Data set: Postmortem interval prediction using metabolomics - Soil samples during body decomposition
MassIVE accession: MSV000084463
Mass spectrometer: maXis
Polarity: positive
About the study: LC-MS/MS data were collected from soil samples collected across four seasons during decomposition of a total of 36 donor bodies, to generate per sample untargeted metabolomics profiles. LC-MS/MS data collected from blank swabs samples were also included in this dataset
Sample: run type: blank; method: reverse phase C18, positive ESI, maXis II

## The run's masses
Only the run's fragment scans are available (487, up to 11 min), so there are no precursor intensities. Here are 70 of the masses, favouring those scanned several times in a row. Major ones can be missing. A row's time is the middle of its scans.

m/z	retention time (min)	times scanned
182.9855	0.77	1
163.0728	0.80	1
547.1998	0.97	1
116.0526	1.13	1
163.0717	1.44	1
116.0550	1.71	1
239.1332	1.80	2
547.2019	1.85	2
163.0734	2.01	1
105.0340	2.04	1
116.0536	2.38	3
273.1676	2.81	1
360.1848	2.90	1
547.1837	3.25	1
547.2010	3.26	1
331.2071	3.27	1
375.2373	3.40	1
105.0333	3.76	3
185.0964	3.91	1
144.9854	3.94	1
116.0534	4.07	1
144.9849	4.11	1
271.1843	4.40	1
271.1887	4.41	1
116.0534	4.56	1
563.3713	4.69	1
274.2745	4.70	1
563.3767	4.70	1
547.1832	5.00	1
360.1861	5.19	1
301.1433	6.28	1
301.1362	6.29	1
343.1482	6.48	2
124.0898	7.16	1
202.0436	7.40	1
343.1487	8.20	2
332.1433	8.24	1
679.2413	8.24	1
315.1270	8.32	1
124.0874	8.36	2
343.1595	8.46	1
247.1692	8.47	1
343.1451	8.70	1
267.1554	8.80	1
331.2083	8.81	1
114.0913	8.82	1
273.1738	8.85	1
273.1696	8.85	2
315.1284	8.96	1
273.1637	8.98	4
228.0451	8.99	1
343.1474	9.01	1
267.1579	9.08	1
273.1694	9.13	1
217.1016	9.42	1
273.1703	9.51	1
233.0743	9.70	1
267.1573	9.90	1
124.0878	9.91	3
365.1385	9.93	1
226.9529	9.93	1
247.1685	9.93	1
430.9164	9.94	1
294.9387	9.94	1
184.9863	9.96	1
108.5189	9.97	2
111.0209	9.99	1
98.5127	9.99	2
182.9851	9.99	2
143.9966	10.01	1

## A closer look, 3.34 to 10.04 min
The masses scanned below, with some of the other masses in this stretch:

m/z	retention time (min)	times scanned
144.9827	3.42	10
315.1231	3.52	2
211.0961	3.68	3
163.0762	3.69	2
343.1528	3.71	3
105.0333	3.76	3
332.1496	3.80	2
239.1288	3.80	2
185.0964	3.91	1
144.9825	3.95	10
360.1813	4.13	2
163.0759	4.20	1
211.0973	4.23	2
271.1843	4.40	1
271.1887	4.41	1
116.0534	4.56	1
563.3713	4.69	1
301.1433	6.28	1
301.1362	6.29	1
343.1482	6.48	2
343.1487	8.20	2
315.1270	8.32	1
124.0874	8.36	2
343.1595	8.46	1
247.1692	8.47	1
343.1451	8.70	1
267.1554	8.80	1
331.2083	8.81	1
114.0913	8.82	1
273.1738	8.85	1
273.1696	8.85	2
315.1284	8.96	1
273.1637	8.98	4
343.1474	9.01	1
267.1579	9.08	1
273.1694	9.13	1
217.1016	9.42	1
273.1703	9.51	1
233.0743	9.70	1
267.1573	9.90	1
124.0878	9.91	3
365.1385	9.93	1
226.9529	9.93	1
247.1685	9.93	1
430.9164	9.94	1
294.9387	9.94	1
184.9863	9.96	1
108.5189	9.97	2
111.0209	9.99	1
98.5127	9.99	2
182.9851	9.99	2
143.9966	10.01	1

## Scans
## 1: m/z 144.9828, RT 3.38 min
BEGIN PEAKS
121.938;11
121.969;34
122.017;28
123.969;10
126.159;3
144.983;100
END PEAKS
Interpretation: Ion formula probably C5H2N2NaS+. A better scan would help confirm this.

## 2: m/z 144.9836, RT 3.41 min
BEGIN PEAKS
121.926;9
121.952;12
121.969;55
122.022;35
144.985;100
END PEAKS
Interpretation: Ion formula C5H2N2NaS+; adduct and structure open. A better scan would help confirm this. Much of the strong signal is not assigned to this ion.

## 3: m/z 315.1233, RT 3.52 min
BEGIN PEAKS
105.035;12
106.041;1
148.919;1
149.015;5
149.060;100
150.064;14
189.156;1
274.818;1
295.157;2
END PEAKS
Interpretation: Likely Diethylene glycol dibenzoate, O=C(OCCOCCOC(=O)c1ccccc1)c1ccccc1 (C18H18O5, [M+H]+). (p = 0.89).
Ranked candidates for C18H18O5 [M+H]+: 89% Diethylene glycol dibenzoate, O=C(OCCOCCOC(=O)c1ccccc1)c1ccccc1; 11% not listed
Peak formulas, by exact mass: 105.035 = C7H5O+ benzoyl; 149.060 = C9H9O2+

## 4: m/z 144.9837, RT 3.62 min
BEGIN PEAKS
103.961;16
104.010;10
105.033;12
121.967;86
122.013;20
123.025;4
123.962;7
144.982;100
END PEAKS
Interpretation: Ion formula probably C5H2N2NaS+. A better scan would help confirm this.

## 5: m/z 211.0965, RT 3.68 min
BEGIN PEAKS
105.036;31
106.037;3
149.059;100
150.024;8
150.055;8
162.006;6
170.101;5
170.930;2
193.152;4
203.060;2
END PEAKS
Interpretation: Likely 2-(2-Hydroxyethoxy)ethyl benzoate, O=C(OCCOCCO)c1ccccc1 (C11H14O4, [M+H]+). A better scan would help confirm this. (p = 0.77).
Ranked candidates for C11H14O4 [M+H]+: 77% 2-(2-Hydroxyethoxy)ethyl benzoate, O=C(OCCOCCO)c1ccccc1; 23% not listed
Peak formulas, by exact mass: 149.059 = C9H9O2+

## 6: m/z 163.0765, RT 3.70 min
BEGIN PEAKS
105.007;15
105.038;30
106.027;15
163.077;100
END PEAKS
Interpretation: Ion formula probably C10H11O2+. A better scan would help confirm this.

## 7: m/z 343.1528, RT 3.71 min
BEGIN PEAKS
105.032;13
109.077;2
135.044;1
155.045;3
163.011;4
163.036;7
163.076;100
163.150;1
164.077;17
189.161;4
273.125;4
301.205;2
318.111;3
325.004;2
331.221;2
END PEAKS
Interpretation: Tentatively Di(propylene glycol) dibenzoate, CC(COCC(C)OC(=O)c1ccccc1)OC(=O)c1ccccc1 (C20H22O5, [M+H]+). A better scan would help confirm this. (p = 0.57).
Ranked candidates for C20H22O5 [M+H]+: 57% Di(propylene glycol) dibenzoate, CC(COCC(C)OC(=O)c1ccccc1)OC(=O)c1ccccc1; 5% 2-(2-benzoyloxypropoxy)propyl benzoate, CC(COC(=O)c1ccccc1)OCC(C)OC(=O)c1ccccc1; 38% not listed
Peak formulas, by exact mass: 105.032 = C7H5O+; 163.076 = C10H11O2+

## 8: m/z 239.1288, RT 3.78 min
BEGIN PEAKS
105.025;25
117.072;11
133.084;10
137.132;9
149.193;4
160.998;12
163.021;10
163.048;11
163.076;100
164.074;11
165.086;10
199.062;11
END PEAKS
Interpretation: Likely formula C13H18O4 ([M+H]+, ion C13H19O4+). (p = 0.93). Class: Benzene and substituted derivatives. A better scan would help confirm this.
Peak formulas, by exact mass: 117.072 = C9H9+; 133.084 = C6H13O3+; 137.132 = C10H17+; 163.076 = C10H11O2+

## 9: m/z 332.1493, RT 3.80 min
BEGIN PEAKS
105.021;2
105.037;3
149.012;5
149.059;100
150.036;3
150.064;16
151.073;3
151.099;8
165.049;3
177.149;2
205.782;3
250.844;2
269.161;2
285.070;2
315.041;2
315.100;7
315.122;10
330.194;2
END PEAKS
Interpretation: Likely formula C18H18O5 ([M+NH4]+, ion C18H22NO5+). (p = 0.74).
Ranked candidates for C18H18O5 [M+NH4]+: 39% Diethylene glycol dibenzoate, O=C(OCCOCCOC(=O)c1ccccc1)c1ccccc1; 61% not listed
Peak formulas, by exact mass: 149.059 = C9H9O2+; 315.122 = C18H19O5+

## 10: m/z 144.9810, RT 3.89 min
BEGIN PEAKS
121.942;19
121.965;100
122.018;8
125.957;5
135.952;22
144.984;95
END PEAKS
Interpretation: Ion formula probably C5H2N2NaS+. A better scan would help confirm this. Much of the strong signal is not assigned to this ion.

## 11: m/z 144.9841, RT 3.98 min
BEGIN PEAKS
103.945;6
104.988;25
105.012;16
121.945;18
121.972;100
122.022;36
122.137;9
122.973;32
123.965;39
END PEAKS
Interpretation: Reads as inorganic or metal-containing ion. (p = 0.80)

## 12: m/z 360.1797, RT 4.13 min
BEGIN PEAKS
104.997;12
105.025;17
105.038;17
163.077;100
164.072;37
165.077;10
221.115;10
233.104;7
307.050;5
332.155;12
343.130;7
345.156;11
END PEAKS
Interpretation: Ion formula probably C20H26NO5+. A better scan would help confirm this. (p = 0.86).
Peak formulas, by exact mass: 163.077 = C10H11O2+; 164.072 = C9H10NO2+; 221.115 = C13H17O3+

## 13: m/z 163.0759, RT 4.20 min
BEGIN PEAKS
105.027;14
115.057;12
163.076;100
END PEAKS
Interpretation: Ion formula C10H11O2+; adduct and structure open. A better scan would help confirm this.

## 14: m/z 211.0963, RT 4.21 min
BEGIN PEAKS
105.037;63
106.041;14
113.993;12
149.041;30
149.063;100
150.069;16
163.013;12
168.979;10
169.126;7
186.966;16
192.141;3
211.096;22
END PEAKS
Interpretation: Ion formula C11H15O4+; adduct and structure open. A better scan would help confirm this. Much of the strong signal is not assigned to this ion.

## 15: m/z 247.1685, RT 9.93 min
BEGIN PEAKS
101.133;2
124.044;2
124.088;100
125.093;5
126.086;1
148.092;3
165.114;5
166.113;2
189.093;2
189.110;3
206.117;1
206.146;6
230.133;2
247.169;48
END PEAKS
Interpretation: Ion formula probably C12H19N6+. A better scan would help confirm this. (p = 0.83).
Peak formulas, by exact mass: 124.088 = C6H10N3+; 165.114 = C8H13N4+; 247.169 = precursor

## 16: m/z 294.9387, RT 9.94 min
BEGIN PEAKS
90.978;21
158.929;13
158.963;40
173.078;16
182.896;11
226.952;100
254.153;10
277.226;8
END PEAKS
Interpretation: Reads as salt cluster ion. (p = 0.96)

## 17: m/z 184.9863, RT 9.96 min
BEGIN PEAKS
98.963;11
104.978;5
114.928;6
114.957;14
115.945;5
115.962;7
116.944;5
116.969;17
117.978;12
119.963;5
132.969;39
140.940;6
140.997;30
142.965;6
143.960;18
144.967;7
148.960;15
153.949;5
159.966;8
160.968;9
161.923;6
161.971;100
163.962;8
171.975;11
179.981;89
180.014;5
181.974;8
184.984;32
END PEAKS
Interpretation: Reads as inorganic or metal-containing ion. (p = 0.80)

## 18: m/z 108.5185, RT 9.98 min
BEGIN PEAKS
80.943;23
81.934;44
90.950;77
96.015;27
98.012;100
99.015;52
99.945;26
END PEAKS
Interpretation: Reads as inorganic or metal-containing ion. A better scan would help confirm this. (p = 0.78)

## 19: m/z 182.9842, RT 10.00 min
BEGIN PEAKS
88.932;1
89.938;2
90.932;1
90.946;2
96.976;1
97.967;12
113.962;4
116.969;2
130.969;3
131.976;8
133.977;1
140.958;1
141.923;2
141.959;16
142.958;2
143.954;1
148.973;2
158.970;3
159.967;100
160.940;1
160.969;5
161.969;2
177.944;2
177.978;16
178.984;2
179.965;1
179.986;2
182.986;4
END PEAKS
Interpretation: Reads as inorganic or metal-containing ion. (p = 0.80)

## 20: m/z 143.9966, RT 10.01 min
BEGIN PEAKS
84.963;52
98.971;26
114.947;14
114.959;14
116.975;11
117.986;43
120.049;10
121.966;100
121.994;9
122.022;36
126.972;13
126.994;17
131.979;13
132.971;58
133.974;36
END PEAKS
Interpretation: Reads as inorganic or metal-containing ion. A better scan would help confirm this. (p = 0.73)

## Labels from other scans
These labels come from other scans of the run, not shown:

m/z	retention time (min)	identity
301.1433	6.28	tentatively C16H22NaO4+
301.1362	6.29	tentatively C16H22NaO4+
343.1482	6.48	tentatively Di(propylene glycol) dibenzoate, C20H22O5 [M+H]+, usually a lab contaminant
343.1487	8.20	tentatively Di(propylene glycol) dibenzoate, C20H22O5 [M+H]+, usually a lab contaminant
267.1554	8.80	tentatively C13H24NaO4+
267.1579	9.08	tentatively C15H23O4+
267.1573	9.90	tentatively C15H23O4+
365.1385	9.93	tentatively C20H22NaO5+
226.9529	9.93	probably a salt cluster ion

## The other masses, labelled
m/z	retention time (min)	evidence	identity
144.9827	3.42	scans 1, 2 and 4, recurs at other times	tentatively C5H2N2NaS+ (perhaps background, or a peak's tail)
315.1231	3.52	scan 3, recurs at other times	likely Diethylene glycol dibenzoate, C18H18O5 [M+H]+, usually a lab contaminant (perhaps background, or a peak's tail)
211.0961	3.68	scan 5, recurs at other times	likely 2-(2-Hydroxyethoxy)ethyl benzoate, C11H14O4 [M+H]+, usually a lab contaminant (perhaps background, or a peak's tail)
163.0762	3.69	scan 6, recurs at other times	tentatively C10H11O2+ (perhaps background, or a peak's tail)
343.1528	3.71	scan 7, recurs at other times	tentatively Di(propylene glycol) dibenzoate, C20H22O5 [M+H]+, usually a lab contaminant (perhaps background, or a peak's tail)
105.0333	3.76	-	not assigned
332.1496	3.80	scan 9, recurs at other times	probably C18H18O5 [M+NH4]+ (perhaps background, or a peak's tail)
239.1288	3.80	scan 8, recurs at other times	probably C13H18O4 [M+H]+ (perhaps background, or a peak's tail)
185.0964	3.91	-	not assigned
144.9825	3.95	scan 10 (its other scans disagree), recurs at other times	tentatively C5H2N2NaS+ (the spectrum may be mixed) (perhaps background, or a peak's tail)
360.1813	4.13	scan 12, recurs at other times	tentatively C20H26NO5+ (perhaps background, or a peak's tail)
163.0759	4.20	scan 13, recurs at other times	probably C10H11O2+ (perhaps background, or a peak's tail)
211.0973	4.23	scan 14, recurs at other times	probably C11H15O4+ (the spectrum may be mixed) (perhaps background, or a peak's tail)
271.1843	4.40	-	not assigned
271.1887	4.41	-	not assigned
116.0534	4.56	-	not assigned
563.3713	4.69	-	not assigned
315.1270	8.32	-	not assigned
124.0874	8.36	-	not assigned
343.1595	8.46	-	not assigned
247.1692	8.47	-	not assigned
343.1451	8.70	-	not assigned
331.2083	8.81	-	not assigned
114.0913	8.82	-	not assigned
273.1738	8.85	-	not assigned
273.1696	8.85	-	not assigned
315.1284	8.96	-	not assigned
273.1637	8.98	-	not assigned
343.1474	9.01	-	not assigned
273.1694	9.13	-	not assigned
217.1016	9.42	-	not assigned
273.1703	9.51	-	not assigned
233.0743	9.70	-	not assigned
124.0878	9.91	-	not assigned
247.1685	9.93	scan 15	tentatively C12H19N6+
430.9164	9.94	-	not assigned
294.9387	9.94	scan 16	probably a salt cluster ion
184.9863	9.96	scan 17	probably an inorganic or metal-containing ion
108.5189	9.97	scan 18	probably an inorganic or metal-containing ion
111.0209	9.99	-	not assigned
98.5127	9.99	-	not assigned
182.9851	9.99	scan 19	probably an inorganic or metal-containing ion
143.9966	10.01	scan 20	probably an inorganic or metal-containing ion